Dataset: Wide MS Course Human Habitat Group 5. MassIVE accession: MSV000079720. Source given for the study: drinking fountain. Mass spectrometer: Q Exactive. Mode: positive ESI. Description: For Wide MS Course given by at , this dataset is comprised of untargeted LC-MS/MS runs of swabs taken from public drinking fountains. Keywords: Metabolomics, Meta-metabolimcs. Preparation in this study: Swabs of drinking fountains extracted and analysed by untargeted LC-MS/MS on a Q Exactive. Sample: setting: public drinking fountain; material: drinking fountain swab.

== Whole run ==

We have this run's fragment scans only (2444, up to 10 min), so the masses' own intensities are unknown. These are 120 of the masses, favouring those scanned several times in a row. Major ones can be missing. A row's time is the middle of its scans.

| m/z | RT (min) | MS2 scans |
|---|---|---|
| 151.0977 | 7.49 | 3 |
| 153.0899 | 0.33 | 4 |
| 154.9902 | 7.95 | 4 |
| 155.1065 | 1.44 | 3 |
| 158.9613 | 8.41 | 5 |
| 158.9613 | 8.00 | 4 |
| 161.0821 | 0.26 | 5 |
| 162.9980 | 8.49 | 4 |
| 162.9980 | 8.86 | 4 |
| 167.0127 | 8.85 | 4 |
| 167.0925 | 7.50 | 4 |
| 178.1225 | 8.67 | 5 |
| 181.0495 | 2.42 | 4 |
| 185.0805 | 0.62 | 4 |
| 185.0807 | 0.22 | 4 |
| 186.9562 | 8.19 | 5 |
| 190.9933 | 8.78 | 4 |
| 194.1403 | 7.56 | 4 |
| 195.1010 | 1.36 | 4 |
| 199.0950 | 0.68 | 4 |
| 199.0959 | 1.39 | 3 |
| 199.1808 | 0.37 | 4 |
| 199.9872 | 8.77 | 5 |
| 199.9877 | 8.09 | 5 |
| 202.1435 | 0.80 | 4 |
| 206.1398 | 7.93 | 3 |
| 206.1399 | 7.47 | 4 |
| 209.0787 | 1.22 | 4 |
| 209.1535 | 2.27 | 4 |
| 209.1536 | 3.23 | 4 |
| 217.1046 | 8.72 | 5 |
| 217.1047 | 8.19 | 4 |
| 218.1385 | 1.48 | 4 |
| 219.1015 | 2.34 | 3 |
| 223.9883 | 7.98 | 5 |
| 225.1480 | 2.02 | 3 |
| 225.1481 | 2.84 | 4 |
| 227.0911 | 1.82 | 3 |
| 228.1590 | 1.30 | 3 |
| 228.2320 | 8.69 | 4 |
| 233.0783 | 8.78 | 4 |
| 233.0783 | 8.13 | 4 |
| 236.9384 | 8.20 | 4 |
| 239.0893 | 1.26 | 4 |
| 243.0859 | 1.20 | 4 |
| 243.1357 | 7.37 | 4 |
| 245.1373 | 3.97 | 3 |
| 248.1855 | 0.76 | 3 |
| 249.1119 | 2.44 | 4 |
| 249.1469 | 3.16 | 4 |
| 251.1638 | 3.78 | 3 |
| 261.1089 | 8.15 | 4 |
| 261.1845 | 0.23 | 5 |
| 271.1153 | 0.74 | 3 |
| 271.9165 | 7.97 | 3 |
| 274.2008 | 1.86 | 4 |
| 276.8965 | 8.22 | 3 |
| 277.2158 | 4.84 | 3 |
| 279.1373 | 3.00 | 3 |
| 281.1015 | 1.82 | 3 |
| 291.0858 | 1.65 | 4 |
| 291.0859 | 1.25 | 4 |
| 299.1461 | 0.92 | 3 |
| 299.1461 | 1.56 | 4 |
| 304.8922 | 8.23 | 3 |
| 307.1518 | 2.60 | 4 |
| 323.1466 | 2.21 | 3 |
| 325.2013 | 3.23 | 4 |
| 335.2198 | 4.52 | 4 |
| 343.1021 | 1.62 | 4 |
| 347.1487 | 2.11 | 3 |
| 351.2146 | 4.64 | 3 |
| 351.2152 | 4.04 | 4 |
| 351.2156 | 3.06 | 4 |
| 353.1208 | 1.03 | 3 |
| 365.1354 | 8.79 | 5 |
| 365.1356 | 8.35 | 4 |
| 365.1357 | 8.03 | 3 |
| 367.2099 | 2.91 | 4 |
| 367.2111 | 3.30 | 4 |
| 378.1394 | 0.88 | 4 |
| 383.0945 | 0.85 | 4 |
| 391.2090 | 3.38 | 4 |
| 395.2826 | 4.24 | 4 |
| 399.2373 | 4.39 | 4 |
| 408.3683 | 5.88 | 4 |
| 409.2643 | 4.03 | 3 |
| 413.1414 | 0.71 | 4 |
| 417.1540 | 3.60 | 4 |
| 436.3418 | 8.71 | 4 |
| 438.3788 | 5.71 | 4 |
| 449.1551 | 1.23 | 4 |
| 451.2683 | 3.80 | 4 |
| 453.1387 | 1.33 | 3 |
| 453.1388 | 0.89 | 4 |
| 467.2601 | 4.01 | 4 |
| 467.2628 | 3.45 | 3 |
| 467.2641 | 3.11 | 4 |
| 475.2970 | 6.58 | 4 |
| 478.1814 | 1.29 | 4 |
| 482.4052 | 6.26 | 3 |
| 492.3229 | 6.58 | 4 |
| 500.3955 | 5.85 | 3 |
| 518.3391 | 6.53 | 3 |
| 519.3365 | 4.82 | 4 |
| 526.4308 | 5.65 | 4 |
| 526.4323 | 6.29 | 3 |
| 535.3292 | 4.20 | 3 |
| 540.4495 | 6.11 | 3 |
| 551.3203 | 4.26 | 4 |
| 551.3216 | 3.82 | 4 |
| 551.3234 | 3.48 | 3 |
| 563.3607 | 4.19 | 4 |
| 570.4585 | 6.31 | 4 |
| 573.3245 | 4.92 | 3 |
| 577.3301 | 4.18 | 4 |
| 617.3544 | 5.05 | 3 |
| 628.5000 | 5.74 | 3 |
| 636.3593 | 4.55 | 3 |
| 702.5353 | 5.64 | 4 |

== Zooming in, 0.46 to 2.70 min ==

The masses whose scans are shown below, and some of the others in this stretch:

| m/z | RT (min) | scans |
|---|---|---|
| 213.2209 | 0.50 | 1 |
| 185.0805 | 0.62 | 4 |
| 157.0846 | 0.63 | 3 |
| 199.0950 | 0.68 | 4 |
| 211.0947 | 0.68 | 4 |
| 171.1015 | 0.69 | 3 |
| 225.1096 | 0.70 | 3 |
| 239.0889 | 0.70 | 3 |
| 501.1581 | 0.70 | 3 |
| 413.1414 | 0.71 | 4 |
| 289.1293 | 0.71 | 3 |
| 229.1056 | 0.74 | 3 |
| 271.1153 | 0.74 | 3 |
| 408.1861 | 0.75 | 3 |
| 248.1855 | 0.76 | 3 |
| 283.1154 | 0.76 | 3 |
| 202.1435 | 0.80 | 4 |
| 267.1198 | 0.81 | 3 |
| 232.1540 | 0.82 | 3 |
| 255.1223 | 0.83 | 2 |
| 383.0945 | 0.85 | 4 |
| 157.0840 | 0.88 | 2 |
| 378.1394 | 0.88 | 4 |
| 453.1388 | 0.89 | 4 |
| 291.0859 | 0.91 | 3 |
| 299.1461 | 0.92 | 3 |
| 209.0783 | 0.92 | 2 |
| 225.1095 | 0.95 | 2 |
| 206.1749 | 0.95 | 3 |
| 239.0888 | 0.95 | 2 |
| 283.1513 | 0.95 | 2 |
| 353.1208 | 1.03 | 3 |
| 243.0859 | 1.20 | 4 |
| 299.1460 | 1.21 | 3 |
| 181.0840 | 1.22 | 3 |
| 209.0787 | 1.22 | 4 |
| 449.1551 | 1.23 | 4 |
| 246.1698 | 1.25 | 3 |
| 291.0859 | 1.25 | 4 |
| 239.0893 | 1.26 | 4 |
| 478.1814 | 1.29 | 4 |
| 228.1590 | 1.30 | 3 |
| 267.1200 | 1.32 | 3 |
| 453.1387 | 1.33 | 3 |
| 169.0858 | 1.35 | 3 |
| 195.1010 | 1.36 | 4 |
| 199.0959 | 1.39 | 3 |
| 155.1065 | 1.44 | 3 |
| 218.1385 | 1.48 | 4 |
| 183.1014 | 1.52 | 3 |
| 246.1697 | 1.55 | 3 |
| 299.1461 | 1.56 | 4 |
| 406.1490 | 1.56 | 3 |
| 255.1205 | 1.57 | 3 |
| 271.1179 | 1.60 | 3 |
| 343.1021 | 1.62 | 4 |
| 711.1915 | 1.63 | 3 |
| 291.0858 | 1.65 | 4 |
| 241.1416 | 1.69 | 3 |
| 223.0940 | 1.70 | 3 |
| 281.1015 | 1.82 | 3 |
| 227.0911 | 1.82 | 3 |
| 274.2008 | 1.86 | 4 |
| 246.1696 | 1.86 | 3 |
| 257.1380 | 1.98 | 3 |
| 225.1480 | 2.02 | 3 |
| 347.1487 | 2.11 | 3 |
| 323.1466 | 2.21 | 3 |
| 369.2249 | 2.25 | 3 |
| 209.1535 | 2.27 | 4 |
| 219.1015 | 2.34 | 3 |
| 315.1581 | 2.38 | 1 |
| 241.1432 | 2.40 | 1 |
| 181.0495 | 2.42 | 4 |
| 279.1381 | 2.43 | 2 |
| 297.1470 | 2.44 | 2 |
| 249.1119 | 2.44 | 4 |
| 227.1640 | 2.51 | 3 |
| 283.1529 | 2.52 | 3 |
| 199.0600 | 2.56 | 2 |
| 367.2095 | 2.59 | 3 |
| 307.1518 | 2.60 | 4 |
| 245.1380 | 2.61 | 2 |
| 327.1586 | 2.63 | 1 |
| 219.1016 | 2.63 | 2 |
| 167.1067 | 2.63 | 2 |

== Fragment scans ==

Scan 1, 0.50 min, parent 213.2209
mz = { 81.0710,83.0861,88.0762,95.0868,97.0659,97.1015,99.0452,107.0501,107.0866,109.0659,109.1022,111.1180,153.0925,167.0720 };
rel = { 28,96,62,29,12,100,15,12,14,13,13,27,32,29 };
Likely formula C14H28O ([M+H]+, ion C14H29O+).

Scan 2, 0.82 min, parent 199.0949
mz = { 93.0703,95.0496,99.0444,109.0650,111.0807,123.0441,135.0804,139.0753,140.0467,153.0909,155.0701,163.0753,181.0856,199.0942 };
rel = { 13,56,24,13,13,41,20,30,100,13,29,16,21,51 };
Losses from the precursor: H2O to 181.0856. Small ions: 155.0701 C8H11O3+, 123.0441 C7H7O2+, 111.0807 C7H11O+, 109.0650 C7H9O+, 99.0444 C5H7O2+, 95.0496 C6H7O+, 93.0703 C7H9+.

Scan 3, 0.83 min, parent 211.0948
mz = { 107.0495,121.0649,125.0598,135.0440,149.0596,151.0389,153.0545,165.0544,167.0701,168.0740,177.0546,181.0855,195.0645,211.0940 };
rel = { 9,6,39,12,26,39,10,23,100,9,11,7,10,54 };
Best ion formula, uncertain: C9H16NaO4+. The call may need more than this one scan.

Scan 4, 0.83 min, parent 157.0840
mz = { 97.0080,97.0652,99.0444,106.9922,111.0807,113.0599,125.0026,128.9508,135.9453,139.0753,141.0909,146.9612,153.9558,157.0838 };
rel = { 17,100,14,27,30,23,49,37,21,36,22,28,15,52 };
Best ion formula, uncertain: C6H14NaO3+. The call may need more than this one scan.

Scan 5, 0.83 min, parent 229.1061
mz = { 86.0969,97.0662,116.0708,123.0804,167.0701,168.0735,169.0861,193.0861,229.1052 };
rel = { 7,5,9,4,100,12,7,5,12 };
Likely formula C11H16O5 ([M+H]+, ion C11H17O5+).
Annotated peaks:
- 167.0701 = C9H11O3+ loss of C2H6O2
- 169.0861 = C9H13O3+ loss of C2H4O2
- 193.0861 = C11H13O3+ loss of 2 H2O
- 229.1052 = C11H17O5+ (precursor)

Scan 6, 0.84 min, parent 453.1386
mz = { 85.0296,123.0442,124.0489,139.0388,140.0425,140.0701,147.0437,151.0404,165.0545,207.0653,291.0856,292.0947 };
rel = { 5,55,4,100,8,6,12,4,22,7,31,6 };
[M+H]+ of C21H24O11; a weak lead is Catechin 7-O-glucopyranoside, OCC1OC(Oc2cc(O)c3c(c2)OC(c2ccc(O)c(O)c2)C(O)C3)C(O)C(O)C1O or something close to it.
Annotated peaks:
- 123.0442 = C7H7O2+
- 139.0388 = C7H7O3+
- 147.0437 = C9H7O2+
- 165.0545 = C9H9O3+
- 207.0653 = C11H11O4+
- 291.0856 = C15H15O6+ loss of C6H10O5

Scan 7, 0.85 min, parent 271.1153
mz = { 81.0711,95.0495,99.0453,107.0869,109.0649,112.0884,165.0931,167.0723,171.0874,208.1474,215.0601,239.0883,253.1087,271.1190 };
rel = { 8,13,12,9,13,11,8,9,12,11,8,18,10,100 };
Reads as inorganic or metal-containing ion. A better scan would help confirm this.

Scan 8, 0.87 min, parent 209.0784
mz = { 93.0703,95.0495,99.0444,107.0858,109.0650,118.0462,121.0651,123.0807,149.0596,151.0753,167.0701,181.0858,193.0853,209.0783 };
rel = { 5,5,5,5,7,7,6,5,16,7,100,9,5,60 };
Likely formula C9H14O4 ([M+Na]+, ion C9H14NaO4+). This ion alone may not settle the call.
Annotated peaks:
- 93.0703 = C7H9+ loss of C2H5NaO4
- 95.0495 = C6H7O+ loss of C3H7NaO3
- 99.0444 = C5H7O2+ loss of C4H7NaO2
- 107.0858 = C8H11+ loss of CH3NaO4
- 109.0650 = C7H9O+ loss of C2H5NaO3
- 121.0651 = C8H9O+
- 149.0596 = C9H9O2+
- 151.0753 = C9H11O2+
- 167.0701 = C9H11O3+
- 209.0783 = C9H14NaO4+ (precursor)

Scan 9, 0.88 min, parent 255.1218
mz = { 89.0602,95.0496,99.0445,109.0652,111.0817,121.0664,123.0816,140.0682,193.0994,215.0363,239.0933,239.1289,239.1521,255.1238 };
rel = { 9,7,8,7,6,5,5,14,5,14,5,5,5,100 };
Losses from the precursor: C6H10O4 to 109.0652. Small ions: 109.0652 C7H9O+, 99.0445 C5H7O2+, 95.0496 C6H7O+, 89.0602 C4H9O2+.

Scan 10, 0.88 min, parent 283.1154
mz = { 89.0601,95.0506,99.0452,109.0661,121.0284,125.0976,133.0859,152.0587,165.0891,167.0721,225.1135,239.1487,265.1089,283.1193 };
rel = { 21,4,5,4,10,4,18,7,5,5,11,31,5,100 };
Small ions: 89.0601 C4H9O2+.

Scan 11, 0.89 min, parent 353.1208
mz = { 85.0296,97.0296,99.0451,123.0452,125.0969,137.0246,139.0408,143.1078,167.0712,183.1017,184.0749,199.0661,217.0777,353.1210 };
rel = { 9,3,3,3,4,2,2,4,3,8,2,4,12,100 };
No annotation.

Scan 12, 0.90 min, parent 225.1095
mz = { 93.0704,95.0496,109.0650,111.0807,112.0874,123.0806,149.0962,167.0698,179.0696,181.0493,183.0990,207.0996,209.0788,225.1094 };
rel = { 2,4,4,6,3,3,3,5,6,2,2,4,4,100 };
Best ion formula, uncertain: C10H18NaO4+. A better scan would help confirm this.
Annotated peaks:
- 93.0704 = C7H9+
- 95.0496 = C6H7O+
- 109.0650 = C7H9O+
- 111.0807 = C7H11O+ loss of C3H7NaO3
- 183.0990 = C8H16NaO3+ loss of C2H2O
- 207.0996 = C10H16NaO3+ loss of H2O
- 209.0788 = C9H14NaO4+ loss of CH4
- 225.1094 = C10H18NaO4+ (precursor)
Chance of each structure for C10H18O4 [M+Na]+:
- Sebacic acid, O=C(O)CCCCCCCCC(=O)O (0.11)
- something else (0.89)

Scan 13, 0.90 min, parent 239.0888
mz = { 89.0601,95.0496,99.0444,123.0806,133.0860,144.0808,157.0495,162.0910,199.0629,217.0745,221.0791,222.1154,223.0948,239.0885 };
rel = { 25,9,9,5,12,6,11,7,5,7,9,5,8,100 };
Candidate ion formulas, none certain: C10H16NaO5+, score 0.26. Losses from the precursor: H2O to 221.0791. Small ions: 144.0808 C10H10N+, 99.0444 C5H7O2+, 95.0496 C6H7O+, 89.0601 C4H9O2+.

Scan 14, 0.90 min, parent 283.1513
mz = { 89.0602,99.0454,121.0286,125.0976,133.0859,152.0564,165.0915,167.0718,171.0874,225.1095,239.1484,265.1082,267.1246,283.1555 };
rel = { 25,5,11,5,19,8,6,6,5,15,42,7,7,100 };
Small ions: 171.0874 C6H11N4O2+, 89.0602 C4H9O2+.

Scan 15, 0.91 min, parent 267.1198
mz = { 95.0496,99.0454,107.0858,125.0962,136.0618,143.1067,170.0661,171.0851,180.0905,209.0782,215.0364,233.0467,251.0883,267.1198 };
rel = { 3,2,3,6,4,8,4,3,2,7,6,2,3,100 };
Best ion formula, uncertain: C12H20NaO5+. A better scan would help confirm this.

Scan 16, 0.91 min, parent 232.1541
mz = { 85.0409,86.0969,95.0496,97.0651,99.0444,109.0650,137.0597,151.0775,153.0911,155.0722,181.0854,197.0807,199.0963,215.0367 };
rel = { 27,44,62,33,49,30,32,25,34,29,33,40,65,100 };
Best ion formula, uncertain: C11H22NO4+. Much of the strong signal is not assigned to this ion.

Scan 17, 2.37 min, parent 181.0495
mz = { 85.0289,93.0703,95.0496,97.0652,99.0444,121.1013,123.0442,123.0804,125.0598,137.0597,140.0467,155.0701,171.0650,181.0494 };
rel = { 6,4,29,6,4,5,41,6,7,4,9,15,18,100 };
The ion is C9H9O4+. Possibly formed in the source.
Annotated peaks:
- 85.0289 = C4H5O2+ loss of C5H4O2
- 93.0703 = C7H9+ loss of C2O4
- 95.0496 = C6H7O+ loss of C3H2O3
- 97.0652 = C6H9O+ loss of C3O3
- 99.0444 = C5H7O2+ loss of C4H2O2
- 123.0442 = C7H7O2+ loss of C2H2O2
- 125.0598 = C7H9O2+ loss of C2O2
- 137.0597 = C8H9O2+ loss of CO2
- 140.0467 = C7H8O3+•
- 181.0494 = C9H9O4+ (precursor)

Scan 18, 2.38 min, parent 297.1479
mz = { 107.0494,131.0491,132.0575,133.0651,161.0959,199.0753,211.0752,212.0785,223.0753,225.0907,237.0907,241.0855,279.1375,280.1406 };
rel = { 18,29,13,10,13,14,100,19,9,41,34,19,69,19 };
The ion is C19H21O3+.
Annotated peaks:
- 107.0494 = C7H7O+ loss of C12H14O2
- 131.0491 = C9H7O+ loss of C10H14O2
- 132.0575 = C9H8O+•
- 133.0651 = C9H9O+ loss of C10H12O2
- 161.0959 = C11H13O+ loss of C8H8O2
- 199.0753 = C13H11O2+ loss of C6H10O
- 211.0752 = C14H11O2+ loss of C5H10O
- 223.0753 = C15H11O2+ loss of C4H10O
- 225.0907 = C15H13O2+ loss of C4H8O
- 237.0907 = C16H13O2+ loss of C3H8O
- 241.0855 = C15H13O3+ loss of C4H8
- 279.1375 = C19H19O2+ loss of H2O

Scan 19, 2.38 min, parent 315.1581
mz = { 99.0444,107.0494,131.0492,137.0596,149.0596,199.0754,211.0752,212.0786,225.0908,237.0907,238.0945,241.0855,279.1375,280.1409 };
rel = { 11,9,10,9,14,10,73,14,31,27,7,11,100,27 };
[M+H]+ of C19H22O4; a weak lead is Oc1ccc2cc1Oc1ccc(cc1)CCC(O)CC(O)CC2 or something close to it.
Annotated peaks:
- 99.0444 = C5H7O2+
- 107.0494 = C7H7O+
- 131.0492 = C9H7O+ loss of C10H16O3
- 137.0596 = C8H9O2+ loss of C11H14O2
- 149.0596 = C9H9O2+ loss of C10H14O2
- 199.0754 = C13H11O2+ loss of C6H12O2
- 211.0752 = C14H11O2+ loss of C5H12O2
- 225.0908 = C15H13O2+ loss of C4H10O2
- 237.0907 = C16H13O2+
- 241.0855 = C15H13O3+ loss of C4H10O
- 279.1375 = C19H19O2+ loss of 2 H2O
Chance of each structure for C19H22O4 [M+H]+:
- Oc1ccc2cc1Oc1ccc(cc1)CCC(O)CC(O)CC2 (0.32)
- Oc1ccc2cc1Oc1ccc(cc1)CCCCC(O)C(O)C2 (in silico) (0.04)
- Oc1ccc2cc1Oc1ccc(cc1)C(O)CCCC(O)CC2 (0.04)
- Oc1ccc2cc1Oc1ccc(cc1)C(O)CC(O)CCCC2 (0.03)
- something else (0.57)

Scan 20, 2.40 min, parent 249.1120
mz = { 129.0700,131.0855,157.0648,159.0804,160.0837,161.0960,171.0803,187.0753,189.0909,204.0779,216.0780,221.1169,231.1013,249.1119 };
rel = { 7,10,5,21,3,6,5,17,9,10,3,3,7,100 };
The ion is C14H17O4+. Possibly formed in the source.
Annotated peaks:
- 129.0700 = C10H9+ loss of C4H8O4
- 131.0855 = C10H11+ loss of C4H6O4
- 157.0648 = C11H9O+ loss of C3H8O3
- 159.0804 = C11H11O+ loss of C3H6O3
- 161.0960 = C11H13O+ loss of C3H4O3
- 171.0803 = C12H11O+ loss of C2H6O3
- 187.0753 = C12H11O2+ loss of C2H6O2
- 189.0909 = C12H13O2+ loss of C2H4O2
- 204.0779 = C12H12O3+•
- 216.0780 = C13H12O3+•
- 221.1169 = C13H17O3+ loss of CO
- 231.1013 = C14H15O3+ loss of H2O
- 249.1119 = C14H17O4+ (precursor)

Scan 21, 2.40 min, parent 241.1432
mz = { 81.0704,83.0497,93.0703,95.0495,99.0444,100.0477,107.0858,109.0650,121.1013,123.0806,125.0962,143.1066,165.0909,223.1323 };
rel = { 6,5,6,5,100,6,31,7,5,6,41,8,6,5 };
Likely formula C13H20O4 ([M+H]+, ion C13H21O4+).
Annotated peaks:
- 81.0704 = C6H9+ loss of C7H12O4
- 83.0497 = C5H7O+ loss of C8H14O3
- 93.0703 = C7H9+ loss of C6H12O4
- 95.0495 = C6H7O+ loss of C7H14O3
- 99.0444 = C5H7O2+ loss of C8H14O2
- 107.0858 = C8H11+ loss of C5H10O4
- 109.0650 = C7H9O+ loss of C6H12O3
- 143.1066 = C8H15O2+ loss of C5H6O2
- 165.0909 = C10H13O2+ loss of C3H8O2
- 223.1323 = C13H19O3+ loss of H2O
Chance of each structure for C13H20O4 [M+H]+:
- 6,6-dimethylundecane-2,5,7,10-tetrone, CC(=O)CCC(=O)C(C)(C)C(=O)CCC(C)=O (in silico) (0.13)
- tridecane-2,5,9,12-tetrone, CC(=O)CCC(=O)CCCC(=O)CCC(C)=O (0.08)
- CC12CCC3(OO1)C(C)(C)CCC(=O)C3(C)O2 (0.03)
- something else (0.76)

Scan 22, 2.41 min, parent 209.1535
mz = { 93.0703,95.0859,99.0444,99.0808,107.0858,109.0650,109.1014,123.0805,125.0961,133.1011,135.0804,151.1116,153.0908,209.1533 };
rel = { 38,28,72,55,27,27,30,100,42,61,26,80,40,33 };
The ion is C13H21O2+.
Annotated peaks:
- 93.0703 = C7H9+ loss of C6H12O2
- 95.0859 = C7H11+ loss of C6H10O2
- 99.0444 = C5H7O2+ loss of C8H14
- 99.0808 = C6H11O+ loss of C7H10O
- 107.0858 = C8H11+ loss of C5H10O2
- 109.0650 = C7H9O+ loss of C6H12O
- 109.1014 = C8H13+ loss of C5H8O2
- 151.1116 = C10H15O+ loss of C3H6O
- 209.1533 = C13H21O2+ (precursor)

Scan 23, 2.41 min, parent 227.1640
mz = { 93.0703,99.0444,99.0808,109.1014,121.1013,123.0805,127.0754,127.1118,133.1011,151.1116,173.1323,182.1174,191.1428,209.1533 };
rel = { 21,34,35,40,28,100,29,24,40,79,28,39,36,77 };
The ion is C13H23O3+.
Annotated peaks:
- 93.0703 = C7H9+ loss of C6H14O3
- 99.0444 = C5H7O2+ loss of C8H16O
- 99.0808 = C6H11O+ loss of C7H12O2
- 109.1014 = C8H13+ loss of C5H10O3
- 127.0754 = C7H11O2+ loss of C6H12O
- 127.1118 = C8H15O+ loss of C5H8O2
- 151.1116 = C10H15O+ loss of C3H8O2
- 173.1323 = C13H17+ loss of 3 H2O
- 191.1428 = C13H19O+ loss of 2 H2O
- 209.1533 = C13H21O2+ loss of H2O

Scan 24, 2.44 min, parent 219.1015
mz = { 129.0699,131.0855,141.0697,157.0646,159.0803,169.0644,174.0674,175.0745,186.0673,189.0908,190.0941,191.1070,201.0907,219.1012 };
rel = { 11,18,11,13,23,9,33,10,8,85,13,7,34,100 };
The ion is C13H15O3+.
Annotated peaks:
- 129.0699 = C10H9+ loss of C3H6O3
- 131.0855 = C10H11+ loss of C3H4O3
- 141.0697 = C11H9+ loss of C2H6O3
- 157.0646 = C11H9O+ loss of C2H6O2
- 159.0803 = C11H11O+ loss of C2H4O2
- 169.0644 = C12H9O+
- 174.0674 = C11H10O2+•
- 175.0745 = C11H11O2+ loss of C2H4O
- 189.0908 = C12H13O2+ loss of CH2O
- 191.1070 = C12H15O2+ loss of CO
- 201.0907 = C13H13O2+ loss of H2O
- 219.1012 = C13H15O3+ (precursor)

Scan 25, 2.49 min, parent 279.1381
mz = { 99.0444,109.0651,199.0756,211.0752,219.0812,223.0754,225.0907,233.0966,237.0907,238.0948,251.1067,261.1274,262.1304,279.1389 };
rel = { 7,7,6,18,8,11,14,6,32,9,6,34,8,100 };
The ion is C19H19O2+.
Annotated peaks:
- 99.0444 = C5H7O2+ loss of C14H12
- 109.0651 = C7H9O+ loss of C12H10O
- 199.0756 = C13H11O2+ loss of C6H8
- 211.0752 = C14H11O2+ loss of C5H8
- 219.0812 = C16H11O+ loss of C3H8O
- 223.0754 = C15H11O2+ loss of C4H8
- 225.0907 = C15H13O2+ loss of C4H6
- 233.0966 = C17H13O+ loss of C2H6O
- 237.0907 = C16H13O2+ loss of C3H6
- 251.1067 = C17H15O2+ loss of C2H4
- 261.1274 = C19H17O+ loss of H2O
- 279.1389 = C19H19O2+ (precursor)

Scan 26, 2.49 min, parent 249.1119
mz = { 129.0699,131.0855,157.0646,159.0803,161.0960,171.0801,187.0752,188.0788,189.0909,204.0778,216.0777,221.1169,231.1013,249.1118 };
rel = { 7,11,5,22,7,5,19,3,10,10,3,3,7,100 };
The ion is C14H17O4+.
Annotated peaks:
- 129.0699 = C10H9+ loss of C4H8O4
- 131.0855 = C10H11+ loss of C4H6O4
- 157.0646 = C11H9O+ loss of C3H8O3
- 159.0803 = C11H11O+ loss of C3H6O3
- 161.0960 = C11H13O+ loss of C3H4O3
- 171.0801 = C12H11O+ loss of C2H6O3
- 187.0752 = C12H11O2+ loss of C2H6O2
- 189.0909 = C12H13O2+ loss of C2H4O2
- 204.0778 = C12H12O3+•
- 216.0777 = C13H12O3+•
- 221.1169 = C13H17O3+ loss of CO
- 231.1013 = C14H15O3+ loss of H2O
- 249.1118 = C14H17O4+ (precursor)

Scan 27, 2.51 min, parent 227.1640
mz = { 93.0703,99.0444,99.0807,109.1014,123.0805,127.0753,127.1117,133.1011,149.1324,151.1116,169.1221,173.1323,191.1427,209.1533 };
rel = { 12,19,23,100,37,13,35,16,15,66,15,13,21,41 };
Level 3: related to the [M+H]+ ion of 7-methylidene-10-oxo-4-propan-2-ylundec-5-enoic acid, C=C(C=CC(CCC(=O)O)C(C)C)CCC(C)=O, with -C2H2 (-26.0157 Da). Likely C13H22O3, observed as [M+H]+. Treat the relationship as a lead only.
Annotated peaks:
- 93.0703 = C7H9+ loss of C6H14O3
- 99.0444 = C5H7O2+ loss of C8H16O
- 109.1014 = C8H13+ loss of C5H10O3
- 127.0753 = C7H11O2+ loss of C6H12O
- 127.1117 = C8H15O+ loss of C5H8O2
- 149.1324 = C11H17+ loss of C2H6O3
- 151.1116 = C10H15O+ loss of C3H8O2
- 169.1221 = C10H17O2+ loss of C3H6O
- 173.1323 = C13H17+ loss of 3 H2O
- 191.1427 = C13H19O+ loss of 2 H2O
- 209.1533 = C13H21O2+ loss of H2O

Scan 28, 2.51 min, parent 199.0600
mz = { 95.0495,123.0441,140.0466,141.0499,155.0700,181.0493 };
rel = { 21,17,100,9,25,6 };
Level 2: Syringic acid | C9H10O5 | [M+H]+ | COc1cc(C(=O)O)cc(OC)c1O.
Annotated peaks:
- 95.0495 = C6H7O+ loss of C3H4O4
- 123.0441 = C7H7O2+ loss of C2H4O3
- 140.0466 = C7H8O3+•
- 155.0700 = C8H11O3+ loss of CO2
- 181.0493 = C9H9O4+ loss of H2O

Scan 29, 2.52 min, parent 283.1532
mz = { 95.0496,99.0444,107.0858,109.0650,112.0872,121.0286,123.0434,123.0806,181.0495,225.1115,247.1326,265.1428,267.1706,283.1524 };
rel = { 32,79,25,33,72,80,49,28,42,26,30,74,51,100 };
Best formula C15H22O5 as [M+H]+; not identified further.
Annotated peaks:
- 95.0496 = C6H7O+ loss of C9H16O4
- 99.0444 = C5H7O2+ loss of C10H16O3
- 107.0858 = C8H11+ loss of C7H12O5
- 109.0650 = C7H9O+ loss of C8H14O4
- 121.0286 = C7H5O2+ loss of C8H18O3
- 123.0434 = C7H7O2+ loss of C8H16O3
- 181.0495 = C9H9O4+ loss of C6H14O
- 225.1115 = C12H17O4+ loss of C3H6O
- 247.1326 = C15H19O3+ loss of 2 H2O
- 265.1428 = C15H21O4+ loss of H2O
- 283.1524 = C15H23O5+ (precursor)

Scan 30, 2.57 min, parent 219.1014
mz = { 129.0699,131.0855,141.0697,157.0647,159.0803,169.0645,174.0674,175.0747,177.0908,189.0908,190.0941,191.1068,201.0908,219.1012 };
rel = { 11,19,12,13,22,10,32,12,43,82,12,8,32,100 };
The ion is C13H15O3+. Possibly formed in the source.
Annotated peaks:
- 129.0699 = C10H9+ loss of C3H6O3
- 131.0855 = C10H11+ loss of C3H4O3
- 141.0697 = C11H9+ loss of C2H6O3
- 157.0647 = C11H9O+ loss of C2H6O2
- 159.0803 = C11H11O+ loss of C2H4O2
- 169.0645 = C12H9O+
- 174.0674 = C11H10O2+•
- 175.0747 = C11H11O2+ loss of C2H4O
- 177.0908 = C11H13O2+ loss of C2H2O
- 189.0908 = C12H13O2+ loss of CH2O
- 191.1068 = C12H15O2+ loss of CO
- 201.0908 = C13H13O2+ loss of H2O
- 219.1012 = C13H15O3+ (precursor)

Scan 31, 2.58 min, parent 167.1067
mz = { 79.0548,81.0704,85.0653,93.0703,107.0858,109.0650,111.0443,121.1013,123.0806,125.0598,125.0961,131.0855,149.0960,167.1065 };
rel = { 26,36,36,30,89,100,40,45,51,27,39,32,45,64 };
The ion is C10H15O2+.
Annotated peaks:
- 79.0548 = C6H7+ loss of C4H8O2
- 81.0704 = C6H9+ loss of C4H6O2
- 85.0653 = C5H9O+ loss of C5H6O
- 93.0703 = C7H9+ loss of C3H6O2
- 107.0858 = C8H11+ loss of C2H4O2
- 109.0650 = C7H9O+ loss of C3H6O
- 111.0443 = C6H7O2+ loss of C4H8
- 125.0598 = C7H9O2+ loss of C3H6
- 131.0855 = C10H11+ loss of 2 H2O
- 167.1065 = C10H15O2+ (precursor)

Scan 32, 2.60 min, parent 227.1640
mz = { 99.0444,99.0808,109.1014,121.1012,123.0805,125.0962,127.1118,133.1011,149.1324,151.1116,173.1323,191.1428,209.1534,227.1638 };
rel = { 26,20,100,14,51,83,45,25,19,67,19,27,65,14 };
The ion is C13H23O3+.
Annotated peaks:
- 99.0444 = C5H7O2+ loss of C8H16O
- 99.0808 = C6H11O+ loss of C7H12O2
- 109.1014 = C8H13+ loss of C5H10O3
- 127.1118 = C8H15O+ loss of C5H8O2
- 149.1324 = C11H17+ loss of C2H6O3
- 151.1116 = C10H15O+ loss of C3H8O2
- 173.1323 = C13H17+ loss of 3 H2O
- 191.1428 = C13H19O+ loss of 2 H2O
- 209.1534 = C13H21O2+ loss of H2O
- 227.1638 = C13H23O3+ (precursor)

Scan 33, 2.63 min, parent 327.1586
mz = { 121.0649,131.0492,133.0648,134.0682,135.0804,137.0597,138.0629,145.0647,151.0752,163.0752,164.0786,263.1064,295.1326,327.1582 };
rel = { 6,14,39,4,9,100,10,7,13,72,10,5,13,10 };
The ion is C20H23O4+.
Annotated peaks:
- 121.0649 = C8H9O+
- 131.0492 = C9H7O+ loss of C11H16O3
- 133.0648 = C9H9O+ loss of C11H14O3
- 137.0597 = C8H9O2+ loss of C12H14O2
- 145.0647 = C10H9O+ loss of C10H14O3
- 151.0752 = C9H11O2+ loss of C11H12O2
- 163.0752 = C10H11O2+ loss of C10H12O2
- 263.1064 = C18H15O2+
- 295.1326 = C19H19O3+ loss of CH4O
- 327.1582 = C20H23O4+ (precursor)

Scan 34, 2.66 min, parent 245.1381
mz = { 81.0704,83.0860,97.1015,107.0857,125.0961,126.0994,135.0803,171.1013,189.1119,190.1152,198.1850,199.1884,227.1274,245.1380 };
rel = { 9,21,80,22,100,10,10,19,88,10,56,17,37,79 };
The ion is C12H21O5+.
Annotated peaks:
- 81.0704 = C6H9+ loss of C6H12O5
- 83.0860 = C6H11+ loss of C6H10O5
- 97.1015 = C7H13+ loss of C5H8O5
- 107.0857 = C8H11+ loss of C4H10O5
- 171.1013 = C9H15O3+ loss of C3H6O2
- 189.1119 = C9H17O4+ loss of C3H4O
- 227.1274 = C12H19O4+ loss of H2O
- 245.1380 = C12H21O5+ (precursor)

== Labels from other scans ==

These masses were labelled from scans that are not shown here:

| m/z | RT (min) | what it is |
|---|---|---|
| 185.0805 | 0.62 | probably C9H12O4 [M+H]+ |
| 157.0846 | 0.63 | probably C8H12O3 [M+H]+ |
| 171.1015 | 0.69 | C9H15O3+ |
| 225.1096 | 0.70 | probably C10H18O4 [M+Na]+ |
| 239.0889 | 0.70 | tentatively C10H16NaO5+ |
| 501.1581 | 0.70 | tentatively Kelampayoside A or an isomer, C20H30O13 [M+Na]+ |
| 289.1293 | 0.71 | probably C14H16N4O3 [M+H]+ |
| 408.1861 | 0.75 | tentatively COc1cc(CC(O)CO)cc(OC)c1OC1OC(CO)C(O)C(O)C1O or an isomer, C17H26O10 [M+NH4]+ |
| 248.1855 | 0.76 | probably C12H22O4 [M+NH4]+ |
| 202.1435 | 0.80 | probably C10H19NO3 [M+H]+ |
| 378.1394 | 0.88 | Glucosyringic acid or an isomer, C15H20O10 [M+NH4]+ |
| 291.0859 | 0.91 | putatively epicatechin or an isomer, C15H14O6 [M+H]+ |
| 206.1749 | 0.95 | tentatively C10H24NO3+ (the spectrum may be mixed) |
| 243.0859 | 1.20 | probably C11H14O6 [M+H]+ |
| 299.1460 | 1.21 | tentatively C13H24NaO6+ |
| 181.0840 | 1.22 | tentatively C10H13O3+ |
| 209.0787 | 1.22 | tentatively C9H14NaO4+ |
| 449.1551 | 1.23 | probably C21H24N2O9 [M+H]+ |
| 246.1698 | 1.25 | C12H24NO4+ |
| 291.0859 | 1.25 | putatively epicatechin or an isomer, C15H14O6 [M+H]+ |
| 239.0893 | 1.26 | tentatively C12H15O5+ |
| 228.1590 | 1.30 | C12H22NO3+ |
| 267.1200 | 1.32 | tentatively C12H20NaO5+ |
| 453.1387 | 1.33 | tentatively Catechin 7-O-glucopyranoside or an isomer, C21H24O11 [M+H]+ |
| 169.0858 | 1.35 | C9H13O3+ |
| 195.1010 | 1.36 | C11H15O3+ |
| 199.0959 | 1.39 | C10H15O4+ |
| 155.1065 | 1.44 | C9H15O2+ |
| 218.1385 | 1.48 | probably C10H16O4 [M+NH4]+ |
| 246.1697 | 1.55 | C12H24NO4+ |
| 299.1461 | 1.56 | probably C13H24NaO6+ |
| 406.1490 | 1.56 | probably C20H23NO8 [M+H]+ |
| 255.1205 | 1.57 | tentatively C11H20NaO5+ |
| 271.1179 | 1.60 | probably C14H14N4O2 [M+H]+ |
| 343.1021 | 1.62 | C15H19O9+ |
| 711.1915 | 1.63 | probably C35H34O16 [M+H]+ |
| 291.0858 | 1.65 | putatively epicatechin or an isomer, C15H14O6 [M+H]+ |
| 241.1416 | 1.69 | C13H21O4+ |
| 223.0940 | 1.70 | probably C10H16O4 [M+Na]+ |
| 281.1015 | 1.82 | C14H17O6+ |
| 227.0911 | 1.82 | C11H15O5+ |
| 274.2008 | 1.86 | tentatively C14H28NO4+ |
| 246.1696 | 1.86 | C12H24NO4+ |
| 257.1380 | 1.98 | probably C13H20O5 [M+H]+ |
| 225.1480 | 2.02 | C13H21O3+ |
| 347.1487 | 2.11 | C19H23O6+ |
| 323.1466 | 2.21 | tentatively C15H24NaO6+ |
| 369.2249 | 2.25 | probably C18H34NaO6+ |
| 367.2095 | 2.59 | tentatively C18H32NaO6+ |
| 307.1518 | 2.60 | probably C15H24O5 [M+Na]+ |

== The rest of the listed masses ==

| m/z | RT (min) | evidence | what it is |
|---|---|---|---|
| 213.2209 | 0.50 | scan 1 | probably C14H28O [M+H]+ |
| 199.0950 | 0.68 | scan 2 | unlabelled |
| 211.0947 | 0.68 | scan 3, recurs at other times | tentatively C9H16NaO4+ (perhaps background, or a peak's tail) |
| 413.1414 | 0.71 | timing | probably [M+Na]+ of the molecule that gives 408.1861 (tentatively COc1cc(CC(O)CO)cc(OC)c1OC1OC(CO)C(O)C(O)C1O or an isomer) |
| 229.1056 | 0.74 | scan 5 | probably C11H16O5 [M+H]+ |
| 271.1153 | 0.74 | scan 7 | probably an inorganic or metal-containing ion |
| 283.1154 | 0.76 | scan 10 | unlabelled |
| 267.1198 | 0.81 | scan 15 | tentatively C12H20NaO5+ |
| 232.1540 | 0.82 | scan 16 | tentatively C11H22NO4+ (the spectrum may be mixed) |
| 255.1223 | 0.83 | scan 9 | unlabelled |
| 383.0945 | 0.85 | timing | probably [M+Na]+ of the molecule that gives 378.1394 (Glucosyringic acid or an isomer) |
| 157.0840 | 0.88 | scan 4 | tentatively C6H14NaO3+ |
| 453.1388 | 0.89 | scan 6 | tentatively Catechin 7-O-glucopyranoside or an isomer, C21H24O11 [M+H]+ |
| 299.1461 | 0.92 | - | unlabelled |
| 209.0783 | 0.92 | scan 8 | probably C9H14O4 [M+Na]+ |
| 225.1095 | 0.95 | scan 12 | tentatively C10H18NaO4+ |
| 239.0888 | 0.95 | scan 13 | unlabelled |
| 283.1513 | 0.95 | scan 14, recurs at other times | unlabelled (perhaps background, or a peak's tail) |
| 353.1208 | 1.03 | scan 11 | unlabelled |
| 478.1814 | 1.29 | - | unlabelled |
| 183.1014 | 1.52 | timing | probably [M+H-H2O]+ of the molecule that gives 218.1385 (C10H16O4) |
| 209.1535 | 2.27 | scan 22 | C13H21O2+ |
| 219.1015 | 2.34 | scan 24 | C13H15O3+ |
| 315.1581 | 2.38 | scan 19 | tentatively Oc1ccc2cc1Oc1ccc(cc1)CCC(O)CC(O)CC2 or an isomer, C19H22O4 [M+H]+ |
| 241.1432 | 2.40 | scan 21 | probably C13H20O4 [M+H]+ |
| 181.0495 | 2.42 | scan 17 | C9H9O4+ |
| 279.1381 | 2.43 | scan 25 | C19H19O2+ |
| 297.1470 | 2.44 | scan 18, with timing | probably [M+H-H2O]+ of the molecule that gives 315.1581 (tentatively Oc1ccc2cc1Oc1ccc(cc1)CCC(O)CC(O)CC2 or an isomer) |
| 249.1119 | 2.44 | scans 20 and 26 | C14H17O4+ |
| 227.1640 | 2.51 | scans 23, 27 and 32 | probably C13H22O3 [M+H]+ |
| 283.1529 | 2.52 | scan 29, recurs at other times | probably C15H22O5 [M+H]+ (perhaps background, or a peak's tail) |
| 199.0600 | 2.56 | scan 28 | putatively Syringic acid, C9H10O5 [M+H]+ |
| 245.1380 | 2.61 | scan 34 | C12H21O5+ |
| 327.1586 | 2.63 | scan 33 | C20H23O4+ |
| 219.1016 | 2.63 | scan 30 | C13H15O3+ |
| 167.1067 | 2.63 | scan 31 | C10H15O2+ |

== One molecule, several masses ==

- At 0.75 min, 2 masses probably come from one molecule, tentatively COc1cc(CC(O)CO)cc(OC)c1OC1OC(CO)C(O)C(O)C1O or an isomer (C17H26O10): 408.1861 [M+NH4]+ and 413.1414 [M+Na]+.
- At 0.88 min, 2 masses probably come from one molecule, Glucosyringic acid or an isomer (C15H20O10): 378.1394 [M+NH4]+ and 383.0945 [M+Na]+.
- At 1.48 min, 2 masses probably come from one molecule, C10H16O4: 218.1385 [M+NH4]+ and 183.1014 [M+H-H2O]+.
- At 2.38 min, 2 masses probably come from one molecule, tentatively Oc1ccc2cc1Oc1ccc(cc1)CCC(O)CC(O)CC2 or an isomer (C19H22O4): 315.1581 [M+H]+ and 297.1470 [M+H-H2O]+.